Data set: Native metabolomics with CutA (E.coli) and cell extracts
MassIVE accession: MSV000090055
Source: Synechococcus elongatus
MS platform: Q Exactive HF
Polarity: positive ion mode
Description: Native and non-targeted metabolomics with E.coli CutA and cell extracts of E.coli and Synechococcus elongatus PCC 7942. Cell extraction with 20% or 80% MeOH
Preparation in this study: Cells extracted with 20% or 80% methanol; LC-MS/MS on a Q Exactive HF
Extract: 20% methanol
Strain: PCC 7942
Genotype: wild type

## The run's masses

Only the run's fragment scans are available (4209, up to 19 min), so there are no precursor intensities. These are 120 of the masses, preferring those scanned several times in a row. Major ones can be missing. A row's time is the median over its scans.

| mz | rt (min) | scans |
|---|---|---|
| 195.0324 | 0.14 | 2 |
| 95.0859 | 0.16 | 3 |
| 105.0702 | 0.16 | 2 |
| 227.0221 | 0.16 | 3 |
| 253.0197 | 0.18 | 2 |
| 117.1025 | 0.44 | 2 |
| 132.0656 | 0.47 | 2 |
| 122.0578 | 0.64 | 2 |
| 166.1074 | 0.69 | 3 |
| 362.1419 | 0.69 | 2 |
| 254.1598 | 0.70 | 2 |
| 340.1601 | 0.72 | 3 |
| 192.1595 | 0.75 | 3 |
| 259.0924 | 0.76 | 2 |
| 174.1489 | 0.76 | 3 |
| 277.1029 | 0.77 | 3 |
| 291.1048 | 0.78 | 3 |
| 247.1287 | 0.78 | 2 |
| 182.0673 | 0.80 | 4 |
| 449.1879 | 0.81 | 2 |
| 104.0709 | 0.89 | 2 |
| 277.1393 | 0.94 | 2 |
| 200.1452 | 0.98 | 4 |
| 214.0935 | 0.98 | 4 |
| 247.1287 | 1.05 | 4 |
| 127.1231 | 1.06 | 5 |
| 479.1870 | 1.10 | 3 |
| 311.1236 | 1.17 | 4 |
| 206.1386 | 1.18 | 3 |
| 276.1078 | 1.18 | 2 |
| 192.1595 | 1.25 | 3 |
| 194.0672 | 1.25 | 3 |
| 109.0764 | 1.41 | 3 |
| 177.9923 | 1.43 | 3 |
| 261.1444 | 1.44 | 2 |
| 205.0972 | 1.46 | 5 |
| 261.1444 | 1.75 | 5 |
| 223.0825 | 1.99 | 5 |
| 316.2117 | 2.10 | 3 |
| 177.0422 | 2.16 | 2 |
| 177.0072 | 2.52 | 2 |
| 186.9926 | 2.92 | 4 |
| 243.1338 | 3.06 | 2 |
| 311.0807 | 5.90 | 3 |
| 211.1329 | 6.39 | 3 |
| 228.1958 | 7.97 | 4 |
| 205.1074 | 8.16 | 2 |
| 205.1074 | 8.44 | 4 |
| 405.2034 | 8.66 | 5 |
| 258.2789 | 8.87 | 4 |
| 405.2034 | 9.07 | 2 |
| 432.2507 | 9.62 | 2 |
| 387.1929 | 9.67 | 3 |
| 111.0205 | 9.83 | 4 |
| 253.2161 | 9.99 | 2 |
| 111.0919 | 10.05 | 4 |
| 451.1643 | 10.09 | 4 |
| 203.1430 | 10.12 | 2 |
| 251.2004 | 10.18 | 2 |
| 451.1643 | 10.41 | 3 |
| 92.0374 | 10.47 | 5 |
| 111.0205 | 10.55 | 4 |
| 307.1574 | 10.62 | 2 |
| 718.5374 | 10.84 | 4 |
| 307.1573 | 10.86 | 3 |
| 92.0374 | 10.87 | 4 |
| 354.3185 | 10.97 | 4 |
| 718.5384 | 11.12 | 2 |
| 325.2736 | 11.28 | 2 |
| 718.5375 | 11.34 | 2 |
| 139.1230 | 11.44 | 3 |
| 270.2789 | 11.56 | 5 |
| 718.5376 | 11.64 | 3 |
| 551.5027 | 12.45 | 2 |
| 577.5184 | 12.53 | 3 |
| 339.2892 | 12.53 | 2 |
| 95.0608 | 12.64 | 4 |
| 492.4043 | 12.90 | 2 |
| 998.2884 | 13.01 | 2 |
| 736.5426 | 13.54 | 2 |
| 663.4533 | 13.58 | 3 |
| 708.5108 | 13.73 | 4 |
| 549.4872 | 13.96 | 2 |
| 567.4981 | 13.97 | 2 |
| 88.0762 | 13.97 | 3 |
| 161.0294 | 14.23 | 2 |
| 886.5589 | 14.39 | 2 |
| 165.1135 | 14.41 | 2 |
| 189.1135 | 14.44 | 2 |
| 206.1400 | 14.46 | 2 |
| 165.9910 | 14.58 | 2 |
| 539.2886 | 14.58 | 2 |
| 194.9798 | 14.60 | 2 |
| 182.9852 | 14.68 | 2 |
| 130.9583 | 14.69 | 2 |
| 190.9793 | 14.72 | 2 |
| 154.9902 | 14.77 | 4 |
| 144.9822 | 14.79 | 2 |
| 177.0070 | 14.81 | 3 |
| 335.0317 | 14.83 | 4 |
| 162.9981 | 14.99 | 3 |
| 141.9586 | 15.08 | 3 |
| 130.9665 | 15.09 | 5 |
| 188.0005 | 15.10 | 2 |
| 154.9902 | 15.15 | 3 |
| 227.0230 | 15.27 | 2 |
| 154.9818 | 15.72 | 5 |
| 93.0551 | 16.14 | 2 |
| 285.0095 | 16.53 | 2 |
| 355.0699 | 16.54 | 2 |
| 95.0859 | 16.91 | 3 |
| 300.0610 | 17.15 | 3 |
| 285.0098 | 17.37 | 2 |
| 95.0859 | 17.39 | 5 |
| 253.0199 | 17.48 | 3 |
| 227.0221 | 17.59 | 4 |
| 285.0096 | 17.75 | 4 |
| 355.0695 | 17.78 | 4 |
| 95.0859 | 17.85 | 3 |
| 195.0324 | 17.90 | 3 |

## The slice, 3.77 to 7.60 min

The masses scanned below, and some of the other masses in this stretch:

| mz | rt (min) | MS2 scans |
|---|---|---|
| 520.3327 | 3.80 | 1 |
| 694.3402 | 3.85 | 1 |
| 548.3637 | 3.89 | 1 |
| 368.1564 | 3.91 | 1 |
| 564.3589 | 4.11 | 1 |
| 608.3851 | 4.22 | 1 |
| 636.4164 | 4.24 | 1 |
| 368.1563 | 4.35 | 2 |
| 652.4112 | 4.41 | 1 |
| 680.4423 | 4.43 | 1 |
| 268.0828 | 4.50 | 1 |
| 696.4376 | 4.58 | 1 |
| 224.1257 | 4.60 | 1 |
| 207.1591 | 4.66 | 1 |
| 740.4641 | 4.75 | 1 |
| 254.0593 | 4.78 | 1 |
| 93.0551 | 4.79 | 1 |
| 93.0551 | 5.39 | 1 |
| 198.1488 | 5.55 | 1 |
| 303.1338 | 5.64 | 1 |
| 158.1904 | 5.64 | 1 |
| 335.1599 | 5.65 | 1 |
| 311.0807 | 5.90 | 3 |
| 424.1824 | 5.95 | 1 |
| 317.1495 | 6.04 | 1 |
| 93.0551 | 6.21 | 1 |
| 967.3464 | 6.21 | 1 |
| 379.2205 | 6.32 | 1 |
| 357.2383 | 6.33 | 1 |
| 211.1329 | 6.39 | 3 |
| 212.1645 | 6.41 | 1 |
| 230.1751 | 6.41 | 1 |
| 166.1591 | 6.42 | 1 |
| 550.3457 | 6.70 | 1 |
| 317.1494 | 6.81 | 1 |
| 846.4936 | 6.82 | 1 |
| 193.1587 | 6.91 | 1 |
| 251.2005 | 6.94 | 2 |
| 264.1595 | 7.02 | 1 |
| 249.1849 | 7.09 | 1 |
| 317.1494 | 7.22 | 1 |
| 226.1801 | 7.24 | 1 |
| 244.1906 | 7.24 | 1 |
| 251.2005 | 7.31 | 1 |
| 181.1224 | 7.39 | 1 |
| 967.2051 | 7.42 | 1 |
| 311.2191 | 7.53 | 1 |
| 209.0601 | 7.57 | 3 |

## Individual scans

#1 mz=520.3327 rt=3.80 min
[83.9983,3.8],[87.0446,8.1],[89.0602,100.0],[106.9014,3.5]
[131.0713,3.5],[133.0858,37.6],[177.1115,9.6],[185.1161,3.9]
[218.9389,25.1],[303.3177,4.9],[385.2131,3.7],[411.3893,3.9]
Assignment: Fragments with one fitting formula: 133.0858 C6H13O3+, 89.0602 C4H9O2+, 87.0446 C4H7O2+. No confident formula. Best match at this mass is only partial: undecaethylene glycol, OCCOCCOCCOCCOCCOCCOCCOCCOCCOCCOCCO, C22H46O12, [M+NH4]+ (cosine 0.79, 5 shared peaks).

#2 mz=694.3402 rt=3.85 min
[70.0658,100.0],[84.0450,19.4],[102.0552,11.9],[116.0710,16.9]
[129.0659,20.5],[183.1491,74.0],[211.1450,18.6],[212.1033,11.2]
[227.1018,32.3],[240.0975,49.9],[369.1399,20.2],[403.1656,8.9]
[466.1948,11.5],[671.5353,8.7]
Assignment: Ion C31H48N7O11+, likely [M+H]+ of C31H47N7O11; structure open. Likely class: Polypeptides.
Chance of each structure for C31H47N7O11 [M+H]+: CCC(C)C(NC(=O)C1CCCN1C(=O)C(CCC(=O)O)NC(=O)C(CCC(N)=O)NC(=O)C1CCC(=O)N1)C(=O)N1CCCC1C(=O)O (in silico): 0.09; CC(C)CC(NC(=O)C1CCCN1C(=O)C(CCC(=O)O)NC(=O)C(CCC(N)=O)NC(=O)C1CCC(=O)N1)C(=O)N1CCCC1C(=O)O (in silico): 0.03; none of these: 0.88

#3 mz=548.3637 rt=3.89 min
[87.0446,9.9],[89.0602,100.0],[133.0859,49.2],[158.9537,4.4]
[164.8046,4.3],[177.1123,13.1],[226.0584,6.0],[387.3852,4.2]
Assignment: Ion C24H54NO12+, likely [M+NH4]+ of C24H50O12; structure open. Likely class: Organooxygen compounds.
Chance of each structure for C24H50O12 [M+NH4]+: CCOCCOCCOCCOCCOCCOCCOCCOCCOCCOCCOCCO (in silico): 0.13; none of these: 0.87

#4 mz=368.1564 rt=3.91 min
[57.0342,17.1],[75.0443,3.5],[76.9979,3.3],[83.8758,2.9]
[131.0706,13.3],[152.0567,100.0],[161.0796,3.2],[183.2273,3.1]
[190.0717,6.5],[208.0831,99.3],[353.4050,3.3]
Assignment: Ion C15H22N5O6+, likely [M+H]+ of C15H21N5O6; structure open. Likely class: Imidazopyrimidines.
Chance of each structure for C15H21N5O6 [M+H]+: CCC(=O)Nc1nc2c(ncn2COC(CO)COC(=O)CC)c(=O)[nH]1 (in silico): 0.18; none of these: 0.82

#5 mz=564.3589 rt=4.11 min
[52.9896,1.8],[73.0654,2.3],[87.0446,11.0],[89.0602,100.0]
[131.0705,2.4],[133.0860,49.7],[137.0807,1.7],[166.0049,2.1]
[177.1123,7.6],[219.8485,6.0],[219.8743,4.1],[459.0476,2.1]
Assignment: C24H50O13, [M+NH4]+: dodecaethylene glycol or an isomer (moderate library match). OCCOCCOCCOCCOCCOCCOCCOCCOCCOCCOCCOCCO

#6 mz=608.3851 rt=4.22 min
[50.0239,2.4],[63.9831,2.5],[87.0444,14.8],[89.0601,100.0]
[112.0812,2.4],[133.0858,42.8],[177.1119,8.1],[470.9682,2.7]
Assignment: [M+NH4]+ of C26H54O14: HO-PEG13-OH, OCCOCCOCCOCCOCCOCCOCCOCCOCCOCCOCCOCCOCCO. Likely class: Organooxygen compounds.
Chance of each structure for C26H54O14 [M+NH4]+: HO-PEG13-OH, OCCOCCOCCOCCOCCOCCOCCOCCOCCOCCOCCOCCOCCO: 0.97; none of these: 0.03

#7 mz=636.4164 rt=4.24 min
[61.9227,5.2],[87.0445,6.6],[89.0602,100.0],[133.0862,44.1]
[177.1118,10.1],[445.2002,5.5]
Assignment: Ion C28H62NO14+, likely [M+NH4]+ of C28H58O14; structure open. Likely class: Organooxygen compounds.
Chance of each structure for C28H58O14 [M+NH4]+: CCOCCOCCOCCOCCOCCOCCOCCOCCOCCOCCOCCOCCOCCO: 0.19; OCCOCCOCCOCCOCCOCCOCCCCOCCOCCOCCOCCOCCOCCO (in silico): 0.13; none of these: 0.68

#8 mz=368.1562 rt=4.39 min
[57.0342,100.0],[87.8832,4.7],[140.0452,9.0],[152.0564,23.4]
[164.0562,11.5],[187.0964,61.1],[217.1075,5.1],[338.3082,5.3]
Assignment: Tentatively CCC(=O)OCC(COC(=O)CC)OCn1cnc2c(=O)[nH]c(N)nc21 (C15H21N5O6, [M+H]+). Likely class: Imidazopyrimidines.
Chance of each structure for C15H21N5O6 [M+H]+: CCC(=O)OCC(COC(=O)CC)OCn1cnc2c(=O)[nH]c(N)nc21: 0.65; none of these: 0.35

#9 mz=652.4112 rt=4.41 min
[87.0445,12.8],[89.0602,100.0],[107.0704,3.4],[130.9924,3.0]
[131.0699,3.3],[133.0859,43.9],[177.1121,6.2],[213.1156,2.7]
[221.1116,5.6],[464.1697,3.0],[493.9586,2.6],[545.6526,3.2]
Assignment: Likely HO-PEG14-OH, OCCOCCOCCOCCOCCOCCOCCOCCOCCOCCOCCOCCOCCOCCO (C28H58O15, [M+NH4]+). Likely class: Organooxygen compounds.
Chance of each structure for C28H58O15 [M+NH4]+: HO-PEG14-OH, OCCOCCOCCOCCOCCOCCOCCOCCOCCOCCOCCOCCOCCOCCO: 0.86; none of these: 0.14

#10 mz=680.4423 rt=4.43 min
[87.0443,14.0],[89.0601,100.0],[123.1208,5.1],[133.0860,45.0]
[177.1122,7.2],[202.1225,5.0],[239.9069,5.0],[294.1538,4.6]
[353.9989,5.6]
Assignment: Ion C30H66NO15+, likely [M+NH4]+ of C30H62O15; structure open. Likely class: Organooxygen compounds.
Chance of each structure for C30H62O15 [M+NH4]+: CCOCCOCCOCCOCCOCCOCCOCCOCCOCCOCCOCCOCCOCCOCCO: 0.43; OCCOCCOCCOCCOCCOCCOCCCCOCCOCCOCCOCCOCCOCCOCCO: 0.17; none of these: 0.40

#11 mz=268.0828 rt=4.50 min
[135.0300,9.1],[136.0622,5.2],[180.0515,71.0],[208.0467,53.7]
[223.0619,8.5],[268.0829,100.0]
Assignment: Ion C13H10N5O2+, likely [M+H]+ of C13H9N5O2; structure open. Likely class: Organooxygen compounds.
Chance of each structure for C13H9N5O2 [M+H]+: Nc1nc(=O)c2nc(C(=O)c3ccccc3)cnc2[nH]1 (in silico): 0.14; Nc1nc2nc(C(=O)c3ccccc3)cnc2c(=O)[nH]1 (in silico): 0.08; none of these: 0.78

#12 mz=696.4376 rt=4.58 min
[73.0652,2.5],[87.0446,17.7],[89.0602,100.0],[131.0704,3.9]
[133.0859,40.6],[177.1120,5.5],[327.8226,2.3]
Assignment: Likely HO-PEG15-OH, OCCOCCOCCOCCOCCOCCOCCOCCOCCOCCOCCOCCOCCOCCOCCO (C30H62O16, [M+NH4]+). Likely class: Organooxygen compounds.
Chance of each structure for C30H62O16 [M+NH4]+: HO-PEG15-OH, OCCOCCOCCOCCOCCOCCOCCOCCOCCOCCOCCOCCOCCOCCOCCO: 0.89; none of these: 0.11

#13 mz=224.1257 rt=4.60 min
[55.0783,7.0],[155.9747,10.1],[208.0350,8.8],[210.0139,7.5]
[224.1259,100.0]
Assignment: Best ion formula, uncertain: C10H19NNaO3+. This ion alone may not settle the call.

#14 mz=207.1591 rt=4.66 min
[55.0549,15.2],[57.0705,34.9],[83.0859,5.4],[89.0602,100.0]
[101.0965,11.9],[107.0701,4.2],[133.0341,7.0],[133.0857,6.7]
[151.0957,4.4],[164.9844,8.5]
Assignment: [M+H]+ of C10H22O4: Triethylene glycol monobutyl ether, CCCCOCCOCCOCCO. Likely class: Organooxygen compounds.
Chance of each structure for C10H22O4 [M+H]+: Triethylene glycol monobutyl ether, CCCCOCCOCCOCCO: 0.91; none of these: 0.09

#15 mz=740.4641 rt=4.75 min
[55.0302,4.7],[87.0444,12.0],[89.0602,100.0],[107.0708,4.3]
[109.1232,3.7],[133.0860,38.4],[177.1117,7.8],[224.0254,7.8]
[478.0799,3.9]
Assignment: Likely HO-PEG16-OH, OCCOCCOCCOCCOCCOCCOCCOCCOCCOCCOCCOCCOCCOCCOCCOCCO (C32H66O17, [M+NH4]+). Likely class: Organooxygen compounds.
Chance of each structure for C32H66O17 [M+NH4]+: HO-PEG16-OH, OCCOCCOCCOCCOCCOCCOCCOCCOCCOCCOCCOCCOCCOCCOCCOCCO: 0.83; none of these: 0.17

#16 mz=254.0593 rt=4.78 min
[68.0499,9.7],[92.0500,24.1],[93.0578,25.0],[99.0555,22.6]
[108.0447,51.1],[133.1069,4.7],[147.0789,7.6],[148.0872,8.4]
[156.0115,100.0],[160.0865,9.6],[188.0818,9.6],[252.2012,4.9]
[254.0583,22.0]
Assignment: Ion C10H12N3O3S+, likely [M+H]+ of C10H11N3O3S; structure open.

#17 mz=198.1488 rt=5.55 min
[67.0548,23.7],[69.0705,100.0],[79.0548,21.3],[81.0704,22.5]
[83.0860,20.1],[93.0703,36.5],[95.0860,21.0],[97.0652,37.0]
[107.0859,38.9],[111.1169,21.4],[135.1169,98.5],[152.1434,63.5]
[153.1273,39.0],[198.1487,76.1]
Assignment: Composition C11H20NO2+; not identified further.
Chance of each structure: azacyclododecane-2,12-dione, O=C1CCCCCCCCCC(=O)N1 as [M+H]+: 0.08; 11-amino-11-oxoundecanoic acid, NC(=O)CCCCCCCCCC(=O)O as [M+H-H2O]+ (in silico): 0.03; none of these: 0.89

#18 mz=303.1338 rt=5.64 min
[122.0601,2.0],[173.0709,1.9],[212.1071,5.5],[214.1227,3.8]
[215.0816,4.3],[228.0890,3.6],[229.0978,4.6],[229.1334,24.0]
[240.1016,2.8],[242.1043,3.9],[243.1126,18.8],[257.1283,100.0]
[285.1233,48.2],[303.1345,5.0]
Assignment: Composition C16H19N2O4+; not identified further.

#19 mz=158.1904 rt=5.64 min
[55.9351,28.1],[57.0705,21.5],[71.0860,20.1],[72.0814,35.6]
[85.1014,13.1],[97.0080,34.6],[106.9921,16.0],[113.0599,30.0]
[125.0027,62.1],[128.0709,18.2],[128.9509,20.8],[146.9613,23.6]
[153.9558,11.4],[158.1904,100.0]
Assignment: Ion C10H24N+, likely [M+H]+ of C10H23N; structure open.

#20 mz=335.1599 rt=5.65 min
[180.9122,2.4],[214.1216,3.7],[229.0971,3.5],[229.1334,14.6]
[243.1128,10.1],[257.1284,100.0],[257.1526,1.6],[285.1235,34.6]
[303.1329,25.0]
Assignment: Ion C17H23N2O5+, likely [M+H]+ of C17H22N2O5; structure open.

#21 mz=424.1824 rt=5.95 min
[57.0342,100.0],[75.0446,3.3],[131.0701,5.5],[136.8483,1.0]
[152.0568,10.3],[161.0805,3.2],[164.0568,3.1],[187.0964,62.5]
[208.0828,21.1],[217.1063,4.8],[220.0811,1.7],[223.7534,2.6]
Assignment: Ion C18H26N5O7+, likely [M+H]+ of C18H25N5O7; structure open.
Chance of each structure for C18H25N5O7 [M+H]+: CCC(=O)Nc1nc2c(ncn2COC(COC(=O)CC)COC(=O)CC)c(=O)[nH]1: 0.48; none of these: 0.52

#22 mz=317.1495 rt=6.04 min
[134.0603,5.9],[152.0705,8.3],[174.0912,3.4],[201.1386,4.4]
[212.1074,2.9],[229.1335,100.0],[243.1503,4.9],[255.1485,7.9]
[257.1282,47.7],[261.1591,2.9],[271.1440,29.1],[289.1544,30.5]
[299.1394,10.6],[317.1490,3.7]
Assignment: Ion C17H21N2O4+, likely [M+H]+ of C17H20N2O4; structure open. Likely class: Tetrapyrroles and derivatives.
Chance of each structure for C17H20N2O4 [M+H]+: CCC1=C(C)C(=O)NC1=Cc1[nH]c(C=O)c(CCC(=O)O)c1C (in silico): 0.11; CCC1=C(C)C(=Cc2[nH]c(C=O)c(CCC(=O)O)c2C)NC1=O (in silico): 0.05; none of these: 0.84

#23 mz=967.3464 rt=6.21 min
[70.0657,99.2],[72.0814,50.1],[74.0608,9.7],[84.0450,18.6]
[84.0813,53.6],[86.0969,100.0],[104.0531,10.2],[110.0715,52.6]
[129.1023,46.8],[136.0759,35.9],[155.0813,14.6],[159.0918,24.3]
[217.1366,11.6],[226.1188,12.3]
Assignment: Fragments with one fitting formula: 136.0759 C8H10NO+, 129.1023 C6H13N2O+, 110.0715 C5H8N3+, 86.0969 C5H12N+, 84.0813 C5H10N+. No confident formula. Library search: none.

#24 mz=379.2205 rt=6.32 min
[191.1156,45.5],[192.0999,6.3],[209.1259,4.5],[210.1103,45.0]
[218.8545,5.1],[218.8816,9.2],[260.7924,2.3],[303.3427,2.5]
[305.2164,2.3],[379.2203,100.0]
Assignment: Ion C18H32N2NaO5+, likely [M+Na]+ of C18H32N2O5; structure open.

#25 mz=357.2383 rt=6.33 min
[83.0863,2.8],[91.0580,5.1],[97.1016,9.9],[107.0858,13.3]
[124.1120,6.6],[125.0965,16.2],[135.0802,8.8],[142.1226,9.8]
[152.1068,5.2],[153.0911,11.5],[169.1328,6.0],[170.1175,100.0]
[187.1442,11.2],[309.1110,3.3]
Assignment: Appears at about the same time as scan 24, and together they fit one molecule, C18H32N2O5, as [M+Na]+ there and [M+H]+ here. That would make the ion C18H33N2O5+.
Chance of each structure for C18H32N2O5 [M+H]+: NC(=O)CCCCCCCC(=O)NC(=O)CCCCCCCC(=O)O (in silico): 0.19; none of these: 0.81

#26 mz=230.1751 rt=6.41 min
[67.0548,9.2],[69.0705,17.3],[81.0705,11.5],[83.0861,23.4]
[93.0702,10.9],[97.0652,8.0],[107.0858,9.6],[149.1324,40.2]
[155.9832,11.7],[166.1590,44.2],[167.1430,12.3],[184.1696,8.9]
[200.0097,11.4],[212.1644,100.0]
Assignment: Ion C12H24NO3+, likely [M+H]+ of C12H23NO3; structure open. Likely class: Fatty Acyls.
Chance of each structure for C12H23NO3 [M+H]+: 12-amino-12-oxododecanoic acid, NC(=O)CCCCCCCCCCC(=O)O (in silico): 0.21; none of these: 0.79

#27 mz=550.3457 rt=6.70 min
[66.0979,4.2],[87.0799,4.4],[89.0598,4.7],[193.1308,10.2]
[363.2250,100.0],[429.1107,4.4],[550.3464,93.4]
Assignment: Best ion formula, uncertain: C27H49N3NaO7+.

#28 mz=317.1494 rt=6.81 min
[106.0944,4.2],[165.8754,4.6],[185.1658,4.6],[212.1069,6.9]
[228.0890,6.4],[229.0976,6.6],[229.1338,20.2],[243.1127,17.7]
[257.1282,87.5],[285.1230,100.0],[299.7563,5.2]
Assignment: Ion C17H21N2O4+, likely [M+H]+ of C17H20N2O4; structure open.

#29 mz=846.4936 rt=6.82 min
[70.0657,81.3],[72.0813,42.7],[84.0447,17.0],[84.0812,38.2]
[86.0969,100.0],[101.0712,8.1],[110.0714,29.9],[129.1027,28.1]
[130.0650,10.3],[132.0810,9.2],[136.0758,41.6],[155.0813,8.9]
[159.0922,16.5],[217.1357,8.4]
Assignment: Fragments with one fitting formula: 136.0758 C8H10NO+, 110.0714 C5H8N3+, 86.0969 C5H12N+, 84.0812 C5H10N+, 72.0813 C4H10N+. No confident formula. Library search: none.

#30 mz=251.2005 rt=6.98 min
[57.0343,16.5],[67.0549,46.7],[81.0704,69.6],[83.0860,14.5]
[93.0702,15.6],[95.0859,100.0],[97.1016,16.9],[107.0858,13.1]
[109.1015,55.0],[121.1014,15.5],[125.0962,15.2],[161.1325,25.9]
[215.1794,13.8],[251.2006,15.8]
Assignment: Composition C16H27O2+; not identified further. Likely class: Fatty Acyls.

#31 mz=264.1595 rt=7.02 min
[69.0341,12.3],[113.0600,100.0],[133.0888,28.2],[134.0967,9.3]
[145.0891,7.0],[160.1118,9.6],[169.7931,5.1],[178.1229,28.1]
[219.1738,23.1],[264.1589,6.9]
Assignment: Ion C15H22NO3+, likely [M+H]+ of C15H21NO3; structure open.
Chance of each structure for C15H21NO3 [M+H]+: C=C(C)C(=O)OCCN(CCO)c1ccc(C)cc1: 0.14; C=C(C)C(=O)OCCN(CCO)c1cccc(C)c1 (in silico): 0.04; none of these: 0.82

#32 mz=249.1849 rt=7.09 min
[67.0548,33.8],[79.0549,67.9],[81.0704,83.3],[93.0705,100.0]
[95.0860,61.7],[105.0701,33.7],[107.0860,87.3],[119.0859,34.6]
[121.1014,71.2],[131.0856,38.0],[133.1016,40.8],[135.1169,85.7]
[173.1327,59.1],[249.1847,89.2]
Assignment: Composition C16H25O2+; not identified further.

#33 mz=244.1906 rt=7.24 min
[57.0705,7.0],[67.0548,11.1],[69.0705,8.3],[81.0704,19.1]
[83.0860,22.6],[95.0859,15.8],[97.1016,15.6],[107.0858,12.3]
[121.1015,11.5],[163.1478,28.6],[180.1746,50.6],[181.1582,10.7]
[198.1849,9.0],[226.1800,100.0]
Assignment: Ion C13H26NO3+, likely [M+H]+ of C13H25NO3; structure open.
Chance of each structure for C13H25NO3 [M+H]+: 13-amino-13-oxotridecanoic acid, NC(=O)CCCCCCCCCCCC(=O)O (in silico): 0.21; none of these: 0.79

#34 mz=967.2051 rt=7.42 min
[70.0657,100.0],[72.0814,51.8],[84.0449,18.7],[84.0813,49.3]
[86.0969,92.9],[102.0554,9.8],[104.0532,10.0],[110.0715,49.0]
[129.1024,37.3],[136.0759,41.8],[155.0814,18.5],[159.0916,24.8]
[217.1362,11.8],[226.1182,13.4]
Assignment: Fragments with one fitting formula: 136.0759 C8H10NO+, 129.1024 C6H13N2O+, 110.0715 C5H8N3+, 86.0969 C5H12N+, 84.0813 C5H10N+. No confident formula. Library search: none.

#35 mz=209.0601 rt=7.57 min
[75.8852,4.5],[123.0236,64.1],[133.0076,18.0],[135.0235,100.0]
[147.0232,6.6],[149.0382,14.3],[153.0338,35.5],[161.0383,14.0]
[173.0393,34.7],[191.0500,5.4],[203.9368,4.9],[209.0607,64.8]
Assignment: Losses from the precursor: 2 H2O to 173.0393, C2H4O2 to 149.0382. No confident formula. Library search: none.

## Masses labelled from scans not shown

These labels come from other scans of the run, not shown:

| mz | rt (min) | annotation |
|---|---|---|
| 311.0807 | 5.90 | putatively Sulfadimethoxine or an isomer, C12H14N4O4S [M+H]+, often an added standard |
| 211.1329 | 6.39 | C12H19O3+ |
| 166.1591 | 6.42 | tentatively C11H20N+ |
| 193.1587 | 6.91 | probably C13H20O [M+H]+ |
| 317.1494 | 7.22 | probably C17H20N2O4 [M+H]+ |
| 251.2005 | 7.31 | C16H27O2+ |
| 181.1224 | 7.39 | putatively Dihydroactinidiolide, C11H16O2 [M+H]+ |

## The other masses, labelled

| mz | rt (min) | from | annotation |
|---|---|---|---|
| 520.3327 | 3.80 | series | probably a PEG-type polymer or detergent, in a series 44.026 Da apart in neutral mass |
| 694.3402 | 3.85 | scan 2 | probably C31H47N7O11 [M+H]+ |
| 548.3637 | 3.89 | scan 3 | probably C24H50O12 [M+NH4]+ |
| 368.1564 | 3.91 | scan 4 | probably C15H21N5O6 [M+H]+ |
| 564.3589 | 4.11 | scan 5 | tentatively dodecaethylene glycol or an isomer, C24H50O13 [M+NH4]+, usually a lab contaminant |
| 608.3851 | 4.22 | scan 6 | HO-PEG13-OH, C26H54O14 [M+NH4]+, usually a lab contaminant |
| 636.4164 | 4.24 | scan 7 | probably C28H58O14 [M+NH4]+ |
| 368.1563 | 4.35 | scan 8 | tentatively CCC(=O)OCC(COC(=O)CC)OCn1cnc2c(=O)[nH]c(N)nc21, C15H21N5O6 [M+H]+ |
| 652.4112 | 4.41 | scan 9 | likely HO-PEG14-OH, C28H58O15 [M+NH4]+, usually a lab contaminant |
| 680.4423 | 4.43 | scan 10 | probably C30H62O15 [M+NH4]+ |
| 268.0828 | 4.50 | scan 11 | probably C13H9N5O2 [M+H]+ |
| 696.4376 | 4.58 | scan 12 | likely HO-PEG15-OH, C30H62O16 [M+NH4]+, usually a lab contaminant |
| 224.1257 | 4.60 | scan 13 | tentatively C10H19NNaO3+ |
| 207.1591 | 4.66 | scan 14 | Triethylene glycol monobutyl ether, C10H22O4 [M+H]+, usually a lab contaminant |
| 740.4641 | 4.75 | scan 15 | likely HO-PEG16-OH, C32H66O17 [M+NH4]+, usually a lab contaminant |
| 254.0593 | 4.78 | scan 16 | probably C10H11N3O3S [M+H]+ |
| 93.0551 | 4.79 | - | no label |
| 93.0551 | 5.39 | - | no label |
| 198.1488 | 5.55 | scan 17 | C11H20NO2+ |
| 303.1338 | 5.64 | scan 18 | C16H19N2O4+ |
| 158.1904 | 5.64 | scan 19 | probably C10H23N [M+H]+ |
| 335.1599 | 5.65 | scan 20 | probably C17H22N2O5 [M+H]+ |
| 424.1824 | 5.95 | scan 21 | probably C18H25N5O7 [M+H]+ |
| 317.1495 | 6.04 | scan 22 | probably C17H20N2O4 [M+H]+ |
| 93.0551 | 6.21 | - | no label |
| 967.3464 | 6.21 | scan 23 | no label |
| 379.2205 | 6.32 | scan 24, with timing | probably [M+Na]+ of the molecule that gives 357.2383 (C18H32N2O5) |
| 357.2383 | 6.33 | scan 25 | probably C18H32N2O5 [M+H]+ |
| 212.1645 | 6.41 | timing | probably [M+H-H2O]+ of the molecule that gives 230.1751 (C12H23NO3) |
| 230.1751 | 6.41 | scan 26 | probably C12H23NO3 [M+H]+ |
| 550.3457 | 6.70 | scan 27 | tentatively C27H49N3NaO7+ |
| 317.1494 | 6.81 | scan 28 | probably C17H20N2O4 [M+H]+ |
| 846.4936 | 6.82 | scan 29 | no label |
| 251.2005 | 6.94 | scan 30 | C16H27O2+ |
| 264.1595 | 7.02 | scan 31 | probably C15H21NO3 [M+H]+ |
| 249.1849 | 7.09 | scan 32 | C16H25O2+ |
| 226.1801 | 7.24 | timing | probably [M+H-H2O]+ of the molecule that gives 244.1906 (C13H25NO3) |
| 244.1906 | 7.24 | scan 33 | probably C13H25NO3 [M+H]+ |
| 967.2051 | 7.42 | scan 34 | no label |
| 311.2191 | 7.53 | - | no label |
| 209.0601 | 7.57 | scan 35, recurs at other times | no label (perhaps background, or a peak's tail) |

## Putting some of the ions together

- At 6.33 min, 2 masses probably come from one molecule, C18H32N2O5: 357.2383 [M+H]+ and 379.2205 [M+Na]+.
- At 6.41 min, 2 masses probably come from one molecule, C12H23NO3: 230.1751 [M+H]+ and 212.1645 [M+H-H2O]+.
- At 7.24 min, 2 masses probably come from one molecule, C13H25NO3: 244.1906 [M+H]+ and 226.1801 [M+H-H2O]+.